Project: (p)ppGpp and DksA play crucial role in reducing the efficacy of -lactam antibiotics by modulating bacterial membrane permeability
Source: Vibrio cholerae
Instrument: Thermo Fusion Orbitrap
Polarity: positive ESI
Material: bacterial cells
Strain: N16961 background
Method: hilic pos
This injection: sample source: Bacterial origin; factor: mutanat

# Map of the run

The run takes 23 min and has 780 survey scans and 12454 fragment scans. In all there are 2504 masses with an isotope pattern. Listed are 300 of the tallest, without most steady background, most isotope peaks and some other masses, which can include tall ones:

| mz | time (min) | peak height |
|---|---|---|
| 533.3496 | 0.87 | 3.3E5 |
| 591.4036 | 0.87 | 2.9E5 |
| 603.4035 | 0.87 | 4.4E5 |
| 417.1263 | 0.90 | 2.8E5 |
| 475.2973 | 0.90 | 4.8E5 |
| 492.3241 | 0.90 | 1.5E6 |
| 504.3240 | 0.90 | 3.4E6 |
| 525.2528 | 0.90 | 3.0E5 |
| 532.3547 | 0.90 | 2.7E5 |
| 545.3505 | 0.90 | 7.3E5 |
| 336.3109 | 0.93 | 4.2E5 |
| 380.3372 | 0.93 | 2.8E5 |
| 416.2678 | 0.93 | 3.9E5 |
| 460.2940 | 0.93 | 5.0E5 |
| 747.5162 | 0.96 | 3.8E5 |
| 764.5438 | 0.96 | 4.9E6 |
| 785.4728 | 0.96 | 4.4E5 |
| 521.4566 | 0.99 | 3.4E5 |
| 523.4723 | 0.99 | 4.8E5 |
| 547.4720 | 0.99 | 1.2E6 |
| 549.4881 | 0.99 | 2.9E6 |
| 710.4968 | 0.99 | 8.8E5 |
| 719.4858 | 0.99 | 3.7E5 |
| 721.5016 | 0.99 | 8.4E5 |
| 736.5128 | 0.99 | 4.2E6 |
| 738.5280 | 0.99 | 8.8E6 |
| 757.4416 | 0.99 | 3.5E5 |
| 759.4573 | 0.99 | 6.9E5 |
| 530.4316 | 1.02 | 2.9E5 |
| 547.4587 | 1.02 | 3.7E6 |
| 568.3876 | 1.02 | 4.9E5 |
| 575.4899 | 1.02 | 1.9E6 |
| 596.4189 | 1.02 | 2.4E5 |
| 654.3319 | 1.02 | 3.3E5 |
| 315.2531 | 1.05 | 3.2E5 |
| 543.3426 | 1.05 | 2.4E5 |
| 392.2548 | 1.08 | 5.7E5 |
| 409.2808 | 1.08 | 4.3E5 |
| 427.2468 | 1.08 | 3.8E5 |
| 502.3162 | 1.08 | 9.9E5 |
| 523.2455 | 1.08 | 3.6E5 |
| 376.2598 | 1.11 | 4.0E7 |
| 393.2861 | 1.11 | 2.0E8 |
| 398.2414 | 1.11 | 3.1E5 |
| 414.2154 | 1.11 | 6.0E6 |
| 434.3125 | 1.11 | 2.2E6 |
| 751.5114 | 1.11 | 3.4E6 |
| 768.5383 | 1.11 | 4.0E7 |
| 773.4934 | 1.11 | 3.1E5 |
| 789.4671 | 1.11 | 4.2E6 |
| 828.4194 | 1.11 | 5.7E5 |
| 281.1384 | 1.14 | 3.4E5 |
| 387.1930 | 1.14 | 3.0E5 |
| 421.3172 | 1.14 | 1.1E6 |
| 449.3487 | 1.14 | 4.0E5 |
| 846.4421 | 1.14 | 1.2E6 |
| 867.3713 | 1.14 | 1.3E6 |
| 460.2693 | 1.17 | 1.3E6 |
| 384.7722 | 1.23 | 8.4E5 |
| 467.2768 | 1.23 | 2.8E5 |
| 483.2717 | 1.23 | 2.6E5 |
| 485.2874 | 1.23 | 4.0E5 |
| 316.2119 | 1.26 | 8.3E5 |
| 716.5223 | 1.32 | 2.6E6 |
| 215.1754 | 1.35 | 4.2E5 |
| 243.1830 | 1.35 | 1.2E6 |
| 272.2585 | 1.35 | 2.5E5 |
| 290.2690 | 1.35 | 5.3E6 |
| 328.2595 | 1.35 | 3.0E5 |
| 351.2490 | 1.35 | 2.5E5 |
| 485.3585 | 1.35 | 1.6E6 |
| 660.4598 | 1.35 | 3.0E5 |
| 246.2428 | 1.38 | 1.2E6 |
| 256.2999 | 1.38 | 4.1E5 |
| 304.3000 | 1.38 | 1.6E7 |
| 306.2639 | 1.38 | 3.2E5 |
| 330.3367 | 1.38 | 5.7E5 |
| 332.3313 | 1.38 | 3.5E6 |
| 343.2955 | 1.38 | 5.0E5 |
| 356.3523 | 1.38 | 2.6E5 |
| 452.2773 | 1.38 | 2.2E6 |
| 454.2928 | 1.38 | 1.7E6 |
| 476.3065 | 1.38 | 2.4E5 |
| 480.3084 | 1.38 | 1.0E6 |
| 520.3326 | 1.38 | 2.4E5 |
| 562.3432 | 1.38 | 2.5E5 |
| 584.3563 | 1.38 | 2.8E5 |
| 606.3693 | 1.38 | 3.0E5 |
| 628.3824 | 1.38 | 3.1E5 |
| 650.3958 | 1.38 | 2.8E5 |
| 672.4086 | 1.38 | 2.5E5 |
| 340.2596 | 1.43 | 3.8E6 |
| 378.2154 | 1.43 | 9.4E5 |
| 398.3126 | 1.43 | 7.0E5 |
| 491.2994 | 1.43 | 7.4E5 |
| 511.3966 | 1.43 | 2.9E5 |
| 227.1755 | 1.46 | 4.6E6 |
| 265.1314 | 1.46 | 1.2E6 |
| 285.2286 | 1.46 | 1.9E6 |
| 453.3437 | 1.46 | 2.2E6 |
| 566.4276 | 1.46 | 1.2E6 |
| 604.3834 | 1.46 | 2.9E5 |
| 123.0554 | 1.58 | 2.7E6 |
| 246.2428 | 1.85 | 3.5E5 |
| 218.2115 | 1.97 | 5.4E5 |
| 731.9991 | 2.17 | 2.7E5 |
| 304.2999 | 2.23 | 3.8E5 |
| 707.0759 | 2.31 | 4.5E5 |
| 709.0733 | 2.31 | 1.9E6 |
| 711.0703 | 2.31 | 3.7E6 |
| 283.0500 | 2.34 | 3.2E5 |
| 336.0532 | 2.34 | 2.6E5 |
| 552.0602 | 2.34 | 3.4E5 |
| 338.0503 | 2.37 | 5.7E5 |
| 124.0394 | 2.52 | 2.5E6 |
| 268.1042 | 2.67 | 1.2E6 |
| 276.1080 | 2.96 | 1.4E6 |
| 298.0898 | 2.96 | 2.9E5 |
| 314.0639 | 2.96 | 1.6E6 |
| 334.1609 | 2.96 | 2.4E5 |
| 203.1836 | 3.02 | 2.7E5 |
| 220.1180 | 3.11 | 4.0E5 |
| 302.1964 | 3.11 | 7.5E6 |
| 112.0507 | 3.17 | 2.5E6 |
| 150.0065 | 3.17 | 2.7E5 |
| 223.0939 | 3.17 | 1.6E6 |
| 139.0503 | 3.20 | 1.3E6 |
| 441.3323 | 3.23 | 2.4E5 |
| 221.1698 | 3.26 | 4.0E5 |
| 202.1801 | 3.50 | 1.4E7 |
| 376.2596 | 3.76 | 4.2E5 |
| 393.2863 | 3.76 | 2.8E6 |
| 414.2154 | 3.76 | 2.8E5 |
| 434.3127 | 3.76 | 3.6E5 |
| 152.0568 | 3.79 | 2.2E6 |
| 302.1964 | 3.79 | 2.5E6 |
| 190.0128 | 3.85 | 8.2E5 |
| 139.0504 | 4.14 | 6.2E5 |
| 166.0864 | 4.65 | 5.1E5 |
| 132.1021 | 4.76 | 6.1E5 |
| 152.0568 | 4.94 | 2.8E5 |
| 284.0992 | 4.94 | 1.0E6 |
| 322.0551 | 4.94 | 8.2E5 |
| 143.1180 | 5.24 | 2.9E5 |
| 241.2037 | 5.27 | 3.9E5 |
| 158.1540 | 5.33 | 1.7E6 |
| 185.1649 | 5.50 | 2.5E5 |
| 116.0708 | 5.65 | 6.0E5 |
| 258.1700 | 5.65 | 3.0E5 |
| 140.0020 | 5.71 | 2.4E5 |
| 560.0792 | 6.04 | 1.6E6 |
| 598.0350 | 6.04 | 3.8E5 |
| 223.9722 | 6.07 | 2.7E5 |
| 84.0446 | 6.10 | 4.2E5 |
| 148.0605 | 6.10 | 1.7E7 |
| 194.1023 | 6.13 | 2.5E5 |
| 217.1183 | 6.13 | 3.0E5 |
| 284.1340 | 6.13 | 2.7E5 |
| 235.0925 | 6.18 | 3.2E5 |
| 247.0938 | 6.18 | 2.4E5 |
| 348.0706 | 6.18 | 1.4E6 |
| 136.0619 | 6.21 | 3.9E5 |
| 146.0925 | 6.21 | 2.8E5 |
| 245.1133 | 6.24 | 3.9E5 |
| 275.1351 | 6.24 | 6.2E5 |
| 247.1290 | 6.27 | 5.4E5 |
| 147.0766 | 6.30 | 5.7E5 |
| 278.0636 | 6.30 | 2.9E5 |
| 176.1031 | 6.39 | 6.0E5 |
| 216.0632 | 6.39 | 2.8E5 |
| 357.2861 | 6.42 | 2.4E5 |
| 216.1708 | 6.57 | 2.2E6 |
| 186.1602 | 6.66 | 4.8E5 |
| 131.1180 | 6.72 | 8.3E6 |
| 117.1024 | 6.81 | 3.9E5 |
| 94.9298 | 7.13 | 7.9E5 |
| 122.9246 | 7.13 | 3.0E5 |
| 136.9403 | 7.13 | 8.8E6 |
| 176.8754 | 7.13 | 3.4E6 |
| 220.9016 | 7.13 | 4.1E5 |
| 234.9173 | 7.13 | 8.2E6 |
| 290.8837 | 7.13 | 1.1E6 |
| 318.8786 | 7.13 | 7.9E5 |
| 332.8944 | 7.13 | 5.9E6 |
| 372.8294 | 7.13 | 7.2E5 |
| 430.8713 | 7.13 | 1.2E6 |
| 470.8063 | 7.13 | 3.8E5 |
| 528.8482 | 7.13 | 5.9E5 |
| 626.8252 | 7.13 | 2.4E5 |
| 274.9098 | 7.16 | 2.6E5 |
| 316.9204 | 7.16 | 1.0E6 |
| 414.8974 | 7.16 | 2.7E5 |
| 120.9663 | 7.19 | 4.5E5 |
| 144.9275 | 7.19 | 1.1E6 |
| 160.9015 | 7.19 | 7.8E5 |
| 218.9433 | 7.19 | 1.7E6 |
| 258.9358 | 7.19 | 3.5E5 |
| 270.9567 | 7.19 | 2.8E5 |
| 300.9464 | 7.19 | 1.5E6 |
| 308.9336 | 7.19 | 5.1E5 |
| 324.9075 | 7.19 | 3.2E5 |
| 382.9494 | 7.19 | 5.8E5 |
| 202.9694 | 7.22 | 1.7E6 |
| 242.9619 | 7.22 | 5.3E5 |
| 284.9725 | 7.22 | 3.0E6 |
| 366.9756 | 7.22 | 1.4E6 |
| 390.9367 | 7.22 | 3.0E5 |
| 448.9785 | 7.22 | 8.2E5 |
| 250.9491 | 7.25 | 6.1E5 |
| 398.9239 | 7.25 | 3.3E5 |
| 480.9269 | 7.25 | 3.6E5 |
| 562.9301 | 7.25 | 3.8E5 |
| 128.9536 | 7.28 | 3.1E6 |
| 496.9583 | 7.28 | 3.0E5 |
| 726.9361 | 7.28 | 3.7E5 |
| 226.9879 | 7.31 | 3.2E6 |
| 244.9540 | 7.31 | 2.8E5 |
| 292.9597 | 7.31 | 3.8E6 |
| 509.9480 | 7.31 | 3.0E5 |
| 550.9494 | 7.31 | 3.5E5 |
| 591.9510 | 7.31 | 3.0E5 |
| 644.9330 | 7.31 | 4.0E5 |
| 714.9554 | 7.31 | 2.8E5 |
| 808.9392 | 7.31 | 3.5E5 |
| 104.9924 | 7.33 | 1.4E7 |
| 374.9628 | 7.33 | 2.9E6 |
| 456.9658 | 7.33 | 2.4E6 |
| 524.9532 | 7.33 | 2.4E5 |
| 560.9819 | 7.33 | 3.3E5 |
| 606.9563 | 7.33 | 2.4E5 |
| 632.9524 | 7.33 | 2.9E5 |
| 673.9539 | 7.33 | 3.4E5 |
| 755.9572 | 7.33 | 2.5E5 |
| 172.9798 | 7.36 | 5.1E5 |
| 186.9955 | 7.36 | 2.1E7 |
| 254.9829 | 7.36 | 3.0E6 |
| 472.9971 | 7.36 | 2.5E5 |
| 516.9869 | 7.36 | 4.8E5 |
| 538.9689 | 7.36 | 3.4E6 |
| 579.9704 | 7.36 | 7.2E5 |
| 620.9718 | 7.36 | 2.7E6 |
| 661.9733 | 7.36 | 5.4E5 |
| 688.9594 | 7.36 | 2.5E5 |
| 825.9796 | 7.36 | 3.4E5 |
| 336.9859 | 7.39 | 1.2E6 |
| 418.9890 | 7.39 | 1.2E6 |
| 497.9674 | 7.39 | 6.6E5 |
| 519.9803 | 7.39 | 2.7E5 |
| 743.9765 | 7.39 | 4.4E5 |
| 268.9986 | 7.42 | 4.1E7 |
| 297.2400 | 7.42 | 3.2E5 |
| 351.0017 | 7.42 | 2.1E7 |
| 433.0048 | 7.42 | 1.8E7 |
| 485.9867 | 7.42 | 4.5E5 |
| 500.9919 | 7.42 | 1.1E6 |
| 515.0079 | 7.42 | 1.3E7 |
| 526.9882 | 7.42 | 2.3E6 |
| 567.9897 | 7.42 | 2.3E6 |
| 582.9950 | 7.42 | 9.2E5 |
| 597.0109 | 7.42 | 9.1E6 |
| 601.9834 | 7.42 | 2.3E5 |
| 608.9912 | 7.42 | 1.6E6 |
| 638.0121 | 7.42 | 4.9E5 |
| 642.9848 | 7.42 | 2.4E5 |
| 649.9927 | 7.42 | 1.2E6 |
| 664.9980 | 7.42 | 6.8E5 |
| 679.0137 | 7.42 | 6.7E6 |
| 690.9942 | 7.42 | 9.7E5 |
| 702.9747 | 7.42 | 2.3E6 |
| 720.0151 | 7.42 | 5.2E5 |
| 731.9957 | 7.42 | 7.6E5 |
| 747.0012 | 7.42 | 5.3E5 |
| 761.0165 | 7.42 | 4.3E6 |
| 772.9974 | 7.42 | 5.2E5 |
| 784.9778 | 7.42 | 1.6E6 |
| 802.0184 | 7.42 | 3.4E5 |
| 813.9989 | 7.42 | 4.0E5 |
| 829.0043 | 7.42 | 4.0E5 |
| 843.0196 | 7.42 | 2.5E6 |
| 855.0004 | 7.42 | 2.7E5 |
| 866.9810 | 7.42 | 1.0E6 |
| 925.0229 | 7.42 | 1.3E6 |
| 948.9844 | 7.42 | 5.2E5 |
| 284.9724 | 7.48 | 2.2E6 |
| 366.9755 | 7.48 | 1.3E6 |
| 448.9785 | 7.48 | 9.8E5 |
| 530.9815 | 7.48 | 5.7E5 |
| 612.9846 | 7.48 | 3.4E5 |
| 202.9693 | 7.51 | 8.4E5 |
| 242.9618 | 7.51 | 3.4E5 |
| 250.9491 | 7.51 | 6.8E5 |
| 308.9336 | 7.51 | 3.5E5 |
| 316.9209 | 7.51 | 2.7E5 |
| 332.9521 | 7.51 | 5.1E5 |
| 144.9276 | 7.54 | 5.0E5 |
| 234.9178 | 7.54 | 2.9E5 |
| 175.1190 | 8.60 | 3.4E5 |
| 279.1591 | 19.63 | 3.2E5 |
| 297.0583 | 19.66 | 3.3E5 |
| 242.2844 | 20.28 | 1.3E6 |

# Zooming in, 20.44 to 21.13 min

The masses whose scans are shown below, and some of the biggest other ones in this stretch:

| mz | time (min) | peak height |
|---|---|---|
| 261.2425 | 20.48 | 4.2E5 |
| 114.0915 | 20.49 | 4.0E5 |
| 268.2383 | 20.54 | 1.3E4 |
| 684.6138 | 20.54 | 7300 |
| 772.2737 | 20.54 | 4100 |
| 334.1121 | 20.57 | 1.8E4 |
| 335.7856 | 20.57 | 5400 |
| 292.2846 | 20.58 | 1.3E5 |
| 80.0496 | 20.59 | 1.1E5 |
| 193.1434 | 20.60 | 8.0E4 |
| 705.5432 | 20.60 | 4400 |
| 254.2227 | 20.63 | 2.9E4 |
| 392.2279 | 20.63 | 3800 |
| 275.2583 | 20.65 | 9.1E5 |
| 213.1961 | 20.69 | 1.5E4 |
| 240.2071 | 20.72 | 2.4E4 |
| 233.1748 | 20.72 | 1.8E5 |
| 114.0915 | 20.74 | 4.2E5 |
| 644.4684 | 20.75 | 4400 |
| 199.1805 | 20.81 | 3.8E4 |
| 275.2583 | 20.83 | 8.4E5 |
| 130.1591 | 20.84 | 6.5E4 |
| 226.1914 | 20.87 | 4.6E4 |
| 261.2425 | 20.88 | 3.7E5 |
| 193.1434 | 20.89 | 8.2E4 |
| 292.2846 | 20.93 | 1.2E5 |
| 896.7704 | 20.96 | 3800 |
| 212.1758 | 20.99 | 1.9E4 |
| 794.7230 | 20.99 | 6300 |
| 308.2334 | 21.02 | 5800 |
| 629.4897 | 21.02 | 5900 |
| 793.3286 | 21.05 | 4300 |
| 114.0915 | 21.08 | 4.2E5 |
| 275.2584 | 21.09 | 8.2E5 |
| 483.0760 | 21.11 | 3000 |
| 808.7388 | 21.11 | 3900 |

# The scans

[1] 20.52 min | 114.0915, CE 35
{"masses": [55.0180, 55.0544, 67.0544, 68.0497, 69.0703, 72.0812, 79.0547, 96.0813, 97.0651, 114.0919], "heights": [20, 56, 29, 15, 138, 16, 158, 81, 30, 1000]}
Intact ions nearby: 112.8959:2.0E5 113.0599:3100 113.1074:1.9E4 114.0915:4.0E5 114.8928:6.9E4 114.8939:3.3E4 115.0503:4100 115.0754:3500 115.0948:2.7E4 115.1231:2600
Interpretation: The ion is C6H12NO+. Estimated probability 1.00.
Fragment ions: 55.0180: C3H3O+; 55.0544: C4H7+; 67.0544: C5H7+; 68.0497: C4H6N+; 69.0703: C5H9+; 72.0812: C4H10N+; 79.0547: C6H7+; 96.0813: C6H10N+; 97.0651: C6H9O+; 114.0919: C6H12NO+ (precursor)

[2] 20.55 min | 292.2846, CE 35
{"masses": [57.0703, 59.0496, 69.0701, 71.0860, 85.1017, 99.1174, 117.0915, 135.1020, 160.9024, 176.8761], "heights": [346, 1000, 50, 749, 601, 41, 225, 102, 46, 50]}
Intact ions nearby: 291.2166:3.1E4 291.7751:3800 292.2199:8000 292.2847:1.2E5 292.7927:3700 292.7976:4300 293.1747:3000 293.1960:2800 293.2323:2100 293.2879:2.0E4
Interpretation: Likely formula C16H34O3 ([M+NH4]+, ion C16H38NO3+). Estimated probability 0.95.
Fragment ions: 57.0703: C4H9+; 59.0496: C3H7O+; 69.0701: C5H9+; 71.0860: C5H11+; 85.1017: C6H13+; 99.1174: C7H15+; 117.0915: C6H13O2+; 135.1020: C6H15O3+

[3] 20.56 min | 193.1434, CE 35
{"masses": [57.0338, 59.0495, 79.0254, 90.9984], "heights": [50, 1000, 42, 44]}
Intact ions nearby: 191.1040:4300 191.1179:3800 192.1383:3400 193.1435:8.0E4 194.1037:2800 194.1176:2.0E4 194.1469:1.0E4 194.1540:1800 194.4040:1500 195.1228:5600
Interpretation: The ion is C9H21O4+. Estimated probability 0.95.
Fragment ions: 57.0338: C3H5O+; 59.0495: C3H7O+

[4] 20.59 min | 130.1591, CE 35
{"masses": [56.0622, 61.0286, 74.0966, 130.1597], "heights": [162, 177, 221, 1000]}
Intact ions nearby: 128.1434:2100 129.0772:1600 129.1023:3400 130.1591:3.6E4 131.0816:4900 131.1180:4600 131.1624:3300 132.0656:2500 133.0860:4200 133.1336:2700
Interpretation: The ion is C8H20N+. Estimated probability 1.00.
Fragment ions: 74.0966: C4H12N+; 130.1597: C8H20N+ (precursor)

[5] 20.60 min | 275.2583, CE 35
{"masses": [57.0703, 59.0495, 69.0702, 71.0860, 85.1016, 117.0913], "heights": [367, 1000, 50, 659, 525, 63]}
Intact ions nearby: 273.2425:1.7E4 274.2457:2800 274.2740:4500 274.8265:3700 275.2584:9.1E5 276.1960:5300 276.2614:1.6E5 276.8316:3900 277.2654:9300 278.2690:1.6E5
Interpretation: Likely formula C16H34O3 ([M+H]+, ion C16H35O3+). Estimated probability 0.99.
Fragment ions: 57.0703: C4H9+; 59.0495: C3H7O+; 69.0702: C5H9+; 71.0860: C5H11+; 85.1016: C6H13+; 117.0913: C6H13O2+
Possible structures for C16H34O3 [M+H]+ (probability): 1-(1-decoxypropan-2-yloxy)propan-2-ol, CCCCCCCCCCOCC(C)OCC(C)O, p=11%; CC(C)CCCC(C)CCOCC(C)OCC(C)O (in silico), p=8%; something else, p=81%

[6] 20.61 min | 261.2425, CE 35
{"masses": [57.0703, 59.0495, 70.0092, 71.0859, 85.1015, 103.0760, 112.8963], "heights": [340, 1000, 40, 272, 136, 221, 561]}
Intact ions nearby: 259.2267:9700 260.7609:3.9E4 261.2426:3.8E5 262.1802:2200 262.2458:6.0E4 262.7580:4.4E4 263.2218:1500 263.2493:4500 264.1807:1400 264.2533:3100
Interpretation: Likely formula C15H32O3 ([M+H]+, ion C15H33O3+). Estimated probability 0.97.
Fragment ions: 57.0703: C4H9+; 59.0495: C3H7O+; 71.0859: C5H11+; 85.1015: C6H13+; 103.0760: C5H11O2+
Possible structures for C15H32O3 [M+H]+ (probability): 1-[2-(2-methoxyethoxy)ethoxy]decane, CCCCCCCCCCOCCOCCOC, p=45%; something else, p=55%

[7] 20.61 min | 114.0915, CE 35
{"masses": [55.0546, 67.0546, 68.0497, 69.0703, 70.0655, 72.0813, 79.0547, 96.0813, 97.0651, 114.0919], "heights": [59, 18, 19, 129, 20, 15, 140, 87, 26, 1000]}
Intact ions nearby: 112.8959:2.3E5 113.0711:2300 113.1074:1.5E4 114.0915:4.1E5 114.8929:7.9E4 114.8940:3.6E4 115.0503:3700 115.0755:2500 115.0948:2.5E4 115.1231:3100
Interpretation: The ion is C6H12NO+. Estimated probability 1.00.
Fragment ions: 55.0546: C4H7+; 67.0546: C5H7+; 68.0497: C4H6N+; 69.0703: C5H9+; 70.0655: C4H8N+; 72.0813: C4H10N+; 79.0547: C6H7+; 96.0813: C6H10N+; 97.0651: C6H9O+; 114.0919: C6H12NO+ (precursor)

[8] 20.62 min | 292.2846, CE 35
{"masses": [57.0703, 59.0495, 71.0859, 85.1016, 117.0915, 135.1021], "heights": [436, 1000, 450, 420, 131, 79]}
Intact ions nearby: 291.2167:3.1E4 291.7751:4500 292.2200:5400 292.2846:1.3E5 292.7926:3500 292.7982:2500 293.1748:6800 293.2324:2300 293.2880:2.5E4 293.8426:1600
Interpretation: Likely formula C16H34O3 ([M+NH4]+, ion C16H38NO3+). Estimated probability 0.95.
Fragment ions: 57.0703: C4H9+; 59.0495: C3H7O+; 71.0859: C5H11+; 85.1016: C6H13+; 117.0915: C6H13O2+; 135.1021: C6H15O3+

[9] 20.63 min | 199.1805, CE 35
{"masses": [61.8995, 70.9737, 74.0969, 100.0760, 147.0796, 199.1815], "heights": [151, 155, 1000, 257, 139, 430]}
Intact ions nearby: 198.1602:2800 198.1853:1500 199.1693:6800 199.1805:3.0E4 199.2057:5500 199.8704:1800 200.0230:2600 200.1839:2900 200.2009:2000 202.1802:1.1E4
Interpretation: Likely formula C11H22N2O ([M+H]+, ion C11H23N2O+). Estimated probability 0.90.
Fragment ions: 74.0969: C4H12N+; 100.0760: C5H10NO+; 199.1815: C11H23N2O+ (precursor)
Possible structures for C11H22N2O [M+H]+ (probability): 3-cyclohexyl-1,1-diethylurea, CCN(CC)C(=O)NC1CCCCC1, p=41%; something else, p=59%

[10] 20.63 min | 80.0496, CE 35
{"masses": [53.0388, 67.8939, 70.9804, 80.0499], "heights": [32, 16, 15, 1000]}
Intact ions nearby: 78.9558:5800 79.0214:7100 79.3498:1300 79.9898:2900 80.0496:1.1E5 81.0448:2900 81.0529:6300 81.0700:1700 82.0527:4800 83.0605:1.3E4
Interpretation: The ion is C5H6N+. Estimated probability 0.99.
Fragment ions: 53.0388: C4H5+; 80.0499: C5H6N+ (precursor)

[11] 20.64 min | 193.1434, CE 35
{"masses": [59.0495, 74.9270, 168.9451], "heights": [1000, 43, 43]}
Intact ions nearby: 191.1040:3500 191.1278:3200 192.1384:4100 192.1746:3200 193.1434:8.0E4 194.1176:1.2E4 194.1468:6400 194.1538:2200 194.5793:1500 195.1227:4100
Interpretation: The ion is C9H21O4+. Estimated probability 0.98.
Fragment ions: 59.0495: C3H7O+

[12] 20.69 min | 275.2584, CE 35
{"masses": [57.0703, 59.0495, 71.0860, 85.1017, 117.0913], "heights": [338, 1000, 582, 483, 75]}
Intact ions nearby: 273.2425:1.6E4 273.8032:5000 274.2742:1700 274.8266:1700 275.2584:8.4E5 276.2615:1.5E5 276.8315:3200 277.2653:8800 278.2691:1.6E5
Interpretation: Likely formula C16H34O3 ([M+H]+, ion C16H35O3+). Estimated probability 0.99.
Fragment ions: 57.0703: C4H9+; 59.0495: C3H7O+; 71.0860: C5H11+; 85.1017: C6H13+; 117.0913: C6H13O2+
Possible structures for C16H34O3 [M+H]+ (probability): 1-(1-decoxypropan-2-yloxy)propan-2-ol, CCCCCCCCCCOCC(C)OCC(C)O, p=11%; CC(C)CCCC(C)CCOCC(C)OCC(C)O (in silico), p=8%; something else, p=81%

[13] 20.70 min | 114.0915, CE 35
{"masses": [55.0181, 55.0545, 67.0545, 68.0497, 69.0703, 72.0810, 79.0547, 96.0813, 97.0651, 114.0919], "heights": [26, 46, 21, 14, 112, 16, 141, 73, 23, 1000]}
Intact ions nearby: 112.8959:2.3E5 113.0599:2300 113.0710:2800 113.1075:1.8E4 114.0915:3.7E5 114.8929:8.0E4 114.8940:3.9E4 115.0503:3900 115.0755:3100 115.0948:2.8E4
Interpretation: The ion is C6H12NO+. Estimated probability 1.00.
Fragment ions: 55.0181: C3H3O+; 55.0545: C4H7+; 67.0545: C5H7+; 68.0497: C4H6N+; 69.0703: C5H9+; 72.0810: C4H10N+; 79.0547: C6H7+; 96.0813: C6H10N+; 97.0651: C6H9O+; 114.0919: C6H12NO+ (precursor)

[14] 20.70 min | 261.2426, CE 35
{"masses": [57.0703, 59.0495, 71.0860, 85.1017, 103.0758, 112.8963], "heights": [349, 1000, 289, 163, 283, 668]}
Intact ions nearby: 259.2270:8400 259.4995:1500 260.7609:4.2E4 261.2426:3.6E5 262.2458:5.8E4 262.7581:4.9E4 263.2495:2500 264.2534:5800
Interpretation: Likely formula C15H32O3 ([M+H]+, ion C15H33O3+). Estimated probability 0.97. Likely class: Organooxygen compounds.
Fragment ions: 57.0703: C4H9+; 59.0495: C3H7O+; 71.0860: C5H11+; 85.1017: C6H13+; 103.0758: C5H11O2+
Possible structures for C15H32O3 [M+H]+ (probability): 1-[2-(2-methoxyethoxy)ethoxy]decane, CCCCCCCCCCOCCOCCOC, p=45%; something else, p=55%

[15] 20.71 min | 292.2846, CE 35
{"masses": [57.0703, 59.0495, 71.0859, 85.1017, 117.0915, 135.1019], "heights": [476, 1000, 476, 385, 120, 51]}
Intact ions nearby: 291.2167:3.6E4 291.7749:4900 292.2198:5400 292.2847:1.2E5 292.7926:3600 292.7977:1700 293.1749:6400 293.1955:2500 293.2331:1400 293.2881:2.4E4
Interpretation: Likely formula C16H34O3 ([M+NH4]+, ion C16H38NO3+). Estimated probability 0.95.
Fragment ions: 57.0703: C4H9+; 59.0495: C3H7O+; 71.0859: C5H11+; 85.1017: C6H13+; 117.0915: C6H13O2+; 135.1019: C6H15O3+

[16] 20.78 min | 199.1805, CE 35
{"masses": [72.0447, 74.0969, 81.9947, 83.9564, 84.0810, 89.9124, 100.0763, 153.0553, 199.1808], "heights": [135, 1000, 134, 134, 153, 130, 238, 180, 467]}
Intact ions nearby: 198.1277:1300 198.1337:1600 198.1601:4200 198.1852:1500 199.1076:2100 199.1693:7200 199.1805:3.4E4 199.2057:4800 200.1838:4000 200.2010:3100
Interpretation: Likely formula C11H22N2O ([M+H]+, ion C11H23N2O+). Estimated probability 0.90.
Fragment ions: 72.0447: C3H6NO+; 74.0969: C4H12N+; 84.0810: C5H10N+; 100.0763: C5H10NO+; 199.1808: C11H23N2O+ (precursor)
Possible structures for C11H22N2O [M+H]+ (probability): 3-cyclohexyl-1,1-diethylurea, CCN(CC)C(=O)NC1CCCCC1, p=20%; something else, p=80%

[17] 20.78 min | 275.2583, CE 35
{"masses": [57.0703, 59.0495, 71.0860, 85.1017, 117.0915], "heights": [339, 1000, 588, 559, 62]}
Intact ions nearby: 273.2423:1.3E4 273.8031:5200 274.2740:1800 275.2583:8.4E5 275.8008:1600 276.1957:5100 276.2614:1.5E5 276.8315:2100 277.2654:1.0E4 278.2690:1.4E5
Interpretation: Likely formula C16H34O3 ([M+H]+, ion C16H35O3+). Estimated probability 0.99.
Fragment ions: 57.0703: C4H9+; 59.0495: C3H7O+; 71.0860: C5H11+; 85.1017: C6H13+; 117.0915: C6H13O2+
Possible structures for C16H34O3 [M+H]+ (probability): 1-(1-decoxypropan-2-yloxy)propan-2-ol, CCCCCCCCCCOCC(C)OCC(C)O, p=11%; CC(C)CCCC(C)CCOCC(C)OCC(C)O (in silico), p=8%; something else, p=81%

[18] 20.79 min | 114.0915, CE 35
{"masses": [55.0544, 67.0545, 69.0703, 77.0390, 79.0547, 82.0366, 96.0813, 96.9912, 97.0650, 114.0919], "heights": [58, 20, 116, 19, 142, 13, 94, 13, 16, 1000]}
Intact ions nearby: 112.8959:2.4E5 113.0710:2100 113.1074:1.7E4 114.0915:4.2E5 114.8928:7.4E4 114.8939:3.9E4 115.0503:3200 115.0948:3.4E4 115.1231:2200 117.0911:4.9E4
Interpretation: The ion is C6H12NO+. Estimated probability 1.00.
Fragment ions: 55.0544: C4H7+; 67.0545: C5H7+; 69.0703: C5H9+; 79.0547: C6H7+; 96.0813: C6H10N+; 97.0650: C6H9O+; 114.0919: C6H12NO+ (precursor)

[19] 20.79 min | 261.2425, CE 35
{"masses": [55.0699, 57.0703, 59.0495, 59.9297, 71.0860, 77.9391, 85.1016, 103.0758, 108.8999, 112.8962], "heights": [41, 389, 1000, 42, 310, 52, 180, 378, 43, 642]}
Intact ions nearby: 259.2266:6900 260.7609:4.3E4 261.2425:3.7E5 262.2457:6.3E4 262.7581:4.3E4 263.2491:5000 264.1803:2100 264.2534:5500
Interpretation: Likely formula C15H32O3 ([M+H]+, ion C15H33O3+). Estimated probability 0.97.
Fragment ions: 57.0703: C4H9+; 59.0495: C3H7O+; 71.0860: C5H11+; 85.1016: C6H13+; 103.0758: C5H11O2+
Possible structures for C15H32O3 [M+H]+ (probability): 1-[2-(2-methoxyethoxy)ethoxy]decane, CCCCCCCCCCOCCOCCOC, p=45%; something else, p=55%

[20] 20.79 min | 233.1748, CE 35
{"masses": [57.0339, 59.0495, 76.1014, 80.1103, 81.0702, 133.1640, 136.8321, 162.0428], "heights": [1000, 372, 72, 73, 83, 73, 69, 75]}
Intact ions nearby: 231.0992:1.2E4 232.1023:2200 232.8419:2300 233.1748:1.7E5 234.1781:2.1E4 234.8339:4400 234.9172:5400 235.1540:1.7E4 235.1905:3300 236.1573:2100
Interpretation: The ion is C12H25O4+. Estimated probability 0.98.
Fragment ions: 57.0339: C3H5O+; 59.0495: C3H7O+; 81.0702: C6H9+
Possible structures (probability): C=CCOCC(C)OCC(C)OCC(C)O as [M+H]+, p=5%; Tetrapropylene glycol, CC(O)COC(C)COC(C)COC(C)CO as [M+H-H2O]+, p=5%; something else, p=90%

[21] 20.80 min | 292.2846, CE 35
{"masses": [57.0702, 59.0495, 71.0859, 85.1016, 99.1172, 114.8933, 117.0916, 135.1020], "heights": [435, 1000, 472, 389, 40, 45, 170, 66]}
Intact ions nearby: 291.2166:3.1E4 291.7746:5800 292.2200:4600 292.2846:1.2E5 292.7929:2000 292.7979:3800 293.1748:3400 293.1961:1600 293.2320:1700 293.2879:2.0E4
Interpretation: Likely formula C16H34O3 ([M+NH4]+, ion C16H38NO3+). Estimated probability 0.95.
Fragment ions: 57.0702: C4H9+; 59.0495: C3H7O+; 71.0859: C5H11+; 85.1016: C6H13+; 99.1172: C7H15+; 117.0916: C6H13O2+; 135.1020: C6H15O3+

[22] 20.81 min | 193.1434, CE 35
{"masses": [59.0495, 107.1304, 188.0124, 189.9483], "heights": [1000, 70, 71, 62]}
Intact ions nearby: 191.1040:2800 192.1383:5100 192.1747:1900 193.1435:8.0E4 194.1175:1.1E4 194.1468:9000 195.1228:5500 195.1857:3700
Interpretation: The ion is C9H21O4+. Estimated probability 0.97.
Fragment ions: 59.0495: C3H7O+

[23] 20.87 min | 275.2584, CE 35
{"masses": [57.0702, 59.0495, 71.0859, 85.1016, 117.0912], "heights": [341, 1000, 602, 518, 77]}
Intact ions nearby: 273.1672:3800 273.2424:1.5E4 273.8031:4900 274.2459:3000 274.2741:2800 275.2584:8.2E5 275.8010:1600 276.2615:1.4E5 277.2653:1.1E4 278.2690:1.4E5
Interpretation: Likely formula C16H34O3 ([M+H]+, ion C16H35O3+). Estimated probability 0.99.
Fragment ions: 57.0702: C4H9+; 59.0495: C3H7O+; 71.0859: C5H11+; 85.1016: C6H13+; 117.0912: C6H13O2+
Possible structures for C16H34O3 [M+H]+ (probability): 1-(1-decoxypropan-2-yloxy)propan-2-ol, CCCCCCCCCCOCC(C)OCC(C)O, p=11%; CC(C)CCCC(C)CCOCC(C)OCC(C)O (in silico), p=8%; something else, p=81%

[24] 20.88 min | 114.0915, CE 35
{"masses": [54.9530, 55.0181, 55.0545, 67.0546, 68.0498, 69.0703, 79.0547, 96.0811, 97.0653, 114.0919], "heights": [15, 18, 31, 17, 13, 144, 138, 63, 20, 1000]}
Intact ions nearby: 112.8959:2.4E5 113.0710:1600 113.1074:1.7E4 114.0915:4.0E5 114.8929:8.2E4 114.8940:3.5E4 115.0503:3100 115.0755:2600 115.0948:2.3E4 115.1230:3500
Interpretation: The ion is C6H12NO+. Estimated probability 1.00.
Fragment ions: 55.0181: C3H3O+; 55.0545: C4H7+; 67.0546: C5H7+; 68.0498: C4H6N+; 69.0703: C5H9+; 79.0547: C6H7+; 96.0811: C6H10N+; 97.0653: C6H9O+; 114.0919: C6H12NO+ (precursor)

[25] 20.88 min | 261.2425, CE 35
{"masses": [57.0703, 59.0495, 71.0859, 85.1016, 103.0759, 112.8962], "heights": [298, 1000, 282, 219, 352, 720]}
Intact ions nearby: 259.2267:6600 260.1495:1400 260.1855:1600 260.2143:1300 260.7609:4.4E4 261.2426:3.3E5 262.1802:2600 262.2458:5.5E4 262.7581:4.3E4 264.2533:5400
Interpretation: Likely formula C15H32O3 ([M+H]+, ion C15H33O3+). Estimated probability 0.97. Likely class: Organooxygen compounds.
Fragment ions: 57.0703: C4H9+; 59.0495: C3H7O+; 71.0859: C5H11+; 85.1016: C6H13+; 103.0759: C5H11O2+
Possible structures for C15H32O3 [M+H]+ (probability): 1-[2-(2-methoxyethoxy)ethoxy]decane, CCCCCCCCCCOCCOCCOC, p=45%; something else, p=55%

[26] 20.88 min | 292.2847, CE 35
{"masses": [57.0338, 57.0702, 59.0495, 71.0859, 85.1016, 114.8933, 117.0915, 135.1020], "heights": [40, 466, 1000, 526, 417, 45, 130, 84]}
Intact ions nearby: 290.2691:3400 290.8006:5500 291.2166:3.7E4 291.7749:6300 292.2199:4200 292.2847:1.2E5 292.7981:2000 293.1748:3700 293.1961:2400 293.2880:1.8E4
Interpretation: Likely formula C16H34O3 ([M+NH4]+, ion C16H38NO3+). Estimated probability 0.95.
Fragment ions: 57.0338: C3H5O+; 57.0702: C4H9+; 59.0495: C3H7O+; 71.0859: C5H11+; 85.1016: C6H13+; 117.0915: C6H13O2+; 135.1020: C6H15O3+

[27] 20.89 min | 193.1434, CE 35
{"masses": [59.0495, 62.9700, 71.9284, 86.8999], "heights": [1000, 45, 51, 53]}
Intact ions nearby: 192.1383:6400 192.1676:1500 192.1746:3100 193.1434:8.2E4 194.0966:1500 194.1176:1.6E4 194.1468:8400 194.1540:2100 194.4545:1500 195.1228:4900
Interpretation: The ion is C9H21O4+. Estimated probability 0.97.
Fragment ions: 59.0495: C3H7O+

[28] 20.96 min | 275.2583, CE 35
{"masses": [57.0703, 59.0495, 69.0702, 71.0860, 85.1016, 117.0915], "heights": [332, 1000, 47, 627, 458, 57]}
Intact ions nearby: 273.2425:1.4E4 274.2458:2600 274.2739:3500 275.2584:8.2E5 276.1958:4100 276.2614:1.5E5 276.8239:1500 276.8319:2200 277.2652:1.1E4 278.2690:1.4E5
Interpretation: Likely formula C16H34O3 ([M+H]+, ion C16H35O3+). Estimated probability 0.99.
Fragment ions: 57.0703: C4H9+; 59.0495: C3H7O+; 69.0702: C5H9+; 71.0860: C5H11+; 85.1016: C6H13+; 117.0915: C6H13O2+
Possible structures for C16H34O3 [M+H]+ (probability): 1-(1-decoxypropan-2-yloxy)propan-2-ol, CCCCCCCCCCOCC(C)OCC(C)O, p=11%; CC(C)CCCC(C)CCOCC(C)OCC(C)O (in silico), p=8%; something else, p=81%

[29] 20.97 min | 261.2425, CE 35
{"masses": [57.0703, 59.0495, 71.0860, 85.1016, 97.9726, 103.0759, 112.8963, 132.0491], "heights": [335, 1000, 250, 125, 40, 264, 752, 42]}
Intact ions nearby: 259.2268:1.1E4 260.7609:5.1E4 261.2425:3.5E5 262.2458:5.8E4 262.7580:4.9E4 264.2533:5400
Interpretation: Likely formula C15H32O3 ([M+H]+, ion C15H33O3+). Estimated probability 0.96.
Fragment ions: 57.0703: C4H9+; 59.0495: C3H7O+; 71.0860: C5H11+; 85.1016: C6H13+; 103.0759: C5H11O2+
Possible structures for C15H32O3 [M+H]+ (probability): 1-[2-(2-methoxyethoxy)ethoxy]decane, CCCCCCCCCCOCCOCCOC, p=45%; something else, p=55%

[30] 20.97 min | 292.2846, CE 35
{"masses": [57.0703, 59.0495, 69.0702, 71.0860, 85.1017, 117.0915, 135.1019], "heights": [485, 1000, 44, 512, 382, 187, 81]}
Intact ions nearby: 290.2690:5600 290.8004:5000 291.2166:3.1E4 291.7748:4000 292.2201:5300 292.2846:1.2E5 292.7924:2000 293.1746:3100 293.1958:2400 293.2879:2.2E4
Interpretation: Likely formula C16H34O3 ([M+NH4]+, ion C16H38NO3+). Estimated probability 0.95.
Fragment ions: 57.0703: C4H9+; 59.0495: C3H7O+; 69.0702: C5H9+; 71.0860: C5H11+; 85.1017: C6H13+; 117.0915: C6H13O2+; 135.1019: C6H15O3+

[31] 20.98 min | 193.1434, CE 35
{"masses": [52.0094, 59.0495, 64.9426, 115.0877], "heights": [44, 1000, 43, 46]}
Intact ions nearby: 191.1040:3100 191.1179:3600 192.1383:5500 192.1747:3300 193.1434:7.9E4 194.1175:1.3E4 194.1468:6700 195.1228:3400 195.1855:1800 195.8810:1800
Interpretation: The ion is C9H21O4+. Estimated probability 0.96.
Fragment ions: 59.0495: C3H7O+

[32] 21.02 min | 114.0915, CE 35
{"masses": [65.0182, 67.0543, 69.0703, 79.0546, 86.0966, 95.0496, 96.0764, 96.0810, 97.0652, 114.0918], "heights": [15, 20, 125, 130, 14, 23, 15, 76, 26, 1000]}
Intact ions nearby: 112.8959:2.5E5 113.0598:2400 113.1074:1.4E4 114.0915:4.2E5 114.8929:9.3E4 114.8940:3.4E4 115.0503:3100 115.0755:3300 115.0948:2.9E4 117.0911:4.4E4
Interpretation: The ion is C6H12NO+. Estimated probability 1.00.
Fragment ions: 67.0543: C5H7+; 69.0703: C5H9+; 79.0546: C6H7+; 86.0966: C5H12N+; 96.0810: C6H10N+; 97.0652: C6H9O+; 114.0918: C6H12NO+ (precursor)

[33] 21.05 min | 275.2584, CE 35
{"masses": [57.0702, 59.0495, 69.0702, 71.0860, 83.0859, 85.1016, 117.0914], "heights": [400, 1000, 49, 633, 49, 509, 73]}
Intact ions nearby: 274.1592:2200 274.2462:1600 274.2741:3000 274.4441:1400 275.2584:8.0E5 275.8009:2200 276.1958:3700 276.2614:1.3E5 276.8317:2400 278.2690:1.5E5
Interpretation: Likely formula C16H34O3 ([M+H]+, ion C16H35O3+). Estimated probability 0.99.
Fragment ions: 57.0702: C4H9+; 59.0495: C3H7O+; 69.0702: C5H9+; 71.0860: C5H11+; 83.0859: C6H11+; 85.1016: C6H13+; 117.0914: C6H13O2+
Possible structures for C16H34O3 [M+H]+ (probability): 1-(1-decoxypropan-2-yloxy)propan-2-ol, CCCCCCCCCCOCC(C)OCC(C)O, p=11%; CC(C)CCCC(C)CCOCC(C)OCC(C)O (in silico), p=8%; something else, p=81%

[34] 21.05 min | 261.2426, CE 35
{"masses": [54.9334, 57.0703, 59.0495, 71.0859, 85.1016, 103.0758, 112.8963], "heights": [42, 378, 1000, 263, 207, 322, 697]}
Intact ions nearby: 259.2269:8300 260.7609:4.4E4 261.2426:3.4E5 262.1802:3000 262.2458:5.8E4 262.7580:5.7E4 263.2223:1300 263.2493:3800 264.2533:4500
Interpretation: Likely formula C15H32O3 ([M+H]+, ion C15H33O3+). Estimated probability 0.97.
Fragment ions: 57.0703: C4H9+; 59.0495: C3H7O+; 71.0859: C5H11+; 85.1016: C6H13+; 103.0758: C5H11O2+
Possible structures for C15H32O3 [M+H]+ (probability): 1-[2-(2-methoxyethoxy)ethoxy]decane, CCCCCCCCCCOCCOCCOC, p=45%; something else, p=55%

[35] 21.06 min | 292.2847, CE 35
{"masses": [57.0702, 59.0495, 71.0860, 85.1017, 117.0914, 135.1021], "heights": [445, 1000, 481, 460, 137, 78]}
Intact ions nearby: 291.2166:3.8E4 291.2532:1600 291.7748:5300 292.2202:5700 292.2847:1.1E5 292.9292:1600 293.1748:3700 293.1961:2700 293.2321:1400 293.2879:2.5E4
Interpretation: Likely formula C16H34O3 ([M+NH4]+, ion C16H38NO3+). Estimated probability 0.95.
Fragment ions: 57.0702: C4H9+; 59.0495: C3H7O+; 71.0860: C5H11+; 85.1017: C6H13+; 117.0914: C6H13O2+; 135.1021: C6H15O3+

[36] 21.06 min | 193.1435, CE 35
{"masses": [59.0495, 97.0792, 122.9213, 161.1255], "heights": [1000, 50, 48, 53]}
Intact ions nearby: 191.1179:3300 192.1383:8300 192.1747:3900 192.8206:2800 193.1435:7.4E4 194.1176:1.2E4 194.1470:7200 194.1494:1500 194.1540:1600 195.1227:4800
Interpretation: The ion is C9H21O4+. Estimated probability 0.96.
Fragment ions: 59.0495: C3H7O+

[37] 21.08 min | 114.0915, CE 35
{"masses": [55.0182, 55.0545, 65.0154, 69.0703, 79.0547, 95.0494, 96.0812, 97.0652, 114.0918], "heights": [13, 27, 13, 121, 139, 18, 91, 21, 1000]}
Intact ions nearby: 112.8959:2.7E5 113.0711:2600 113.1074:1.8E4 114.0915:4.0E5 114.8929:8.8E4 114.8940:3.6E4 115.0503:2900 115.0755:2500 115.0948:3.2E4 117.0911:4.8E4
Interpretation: The ion is C6H12NO+. Estimated probability 1.00.
Fragment ions: 55.0182: C3H3O+; 55.0545: C4H7+; 69.0703: C5H9+; 79.0547: C6H7+; 96.0812: C6H10N+; 97.0652: C6H9O+; 114.0918: C6H12NO+ (precursor)

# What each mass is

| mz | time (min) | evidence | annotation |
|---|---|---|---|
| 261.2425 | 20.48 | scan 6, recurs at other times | probably C15H32O3 [M+H]+ (perhaps background, or a peak's tail) |
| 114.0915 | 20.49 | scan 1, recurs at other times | C6H12NO+ (perhaps background, or a peak's tail) |
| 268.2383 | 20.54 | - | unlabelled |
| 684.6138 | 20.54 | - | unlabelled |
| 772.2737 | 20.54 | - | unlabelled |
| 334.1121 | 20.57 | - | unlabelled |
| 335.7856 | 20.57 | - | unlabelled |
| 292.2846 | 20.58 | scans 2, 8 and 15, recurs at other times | probably C16H34O3 [M+NH4]+ (perhaps background, or a peak's tail) |
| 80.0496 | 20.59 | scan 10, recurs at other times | C5H6N+ (perhaps background, or a peak's tail) |
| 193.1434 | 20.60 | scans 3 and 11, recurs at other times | C9H21O4+ (perhaps background, or a peak's tail) |
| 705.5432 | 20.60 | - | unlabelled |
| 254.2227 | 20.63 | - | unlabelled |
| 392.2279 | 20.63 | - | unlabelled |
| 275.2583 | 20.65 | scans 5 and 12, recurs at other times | probably C16H34O3 [M+H]+ (perhaps background, or a peak's tail) |
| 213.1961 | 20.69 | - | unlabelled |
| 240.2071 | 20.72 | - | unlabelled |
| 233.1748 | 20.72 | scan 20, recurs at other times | C12H25O4+ (perhaps background, or a peak's tail) |
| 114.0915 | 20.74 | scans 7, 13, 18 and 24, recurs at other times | C6H12NO+ (perhaps background, or a peak's tail) |
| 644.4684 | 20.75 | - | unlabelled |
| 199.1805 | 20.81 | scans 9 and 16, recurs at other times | probably C11H22N2O [M+H]+ (perhaps background, or a peak's tail) |
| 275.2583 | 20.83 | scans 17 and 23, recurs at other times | probably C16H34O3 [M+H]+ (perhaps background, or a peak's tail) |
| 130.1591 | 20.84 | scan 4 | C8H20N+ |
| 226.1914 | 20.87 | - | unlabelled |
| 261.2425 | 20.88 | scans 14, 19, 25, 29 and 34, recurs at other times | probably C15H32O3 [M+H]+ (perhaps background, or a peak's tail) |
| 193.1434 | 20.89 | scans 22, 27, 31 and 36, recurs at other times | C9H21O4+ (perhaps background, or a peak's tail) |
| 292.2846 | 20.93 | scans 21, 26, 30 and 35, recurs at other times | probably C16H34O3 [M+NH4]+ (perhaps background, or a peak's tail) |
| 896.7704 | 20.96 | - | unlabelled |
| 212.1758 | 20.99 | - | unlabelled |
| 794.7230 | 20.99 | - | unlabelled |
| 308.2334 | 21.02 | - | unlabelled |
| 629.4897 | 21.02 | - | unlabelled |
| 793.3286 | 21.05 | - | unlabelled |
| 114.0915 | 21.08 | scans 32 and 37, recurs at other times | C6H12NO+ (perhaps background, or a peak's tail) |
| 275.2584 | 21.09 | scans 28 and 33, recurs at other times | probably C16H34O3 [M+H]+ (perhaps background, or a peak's tail) |
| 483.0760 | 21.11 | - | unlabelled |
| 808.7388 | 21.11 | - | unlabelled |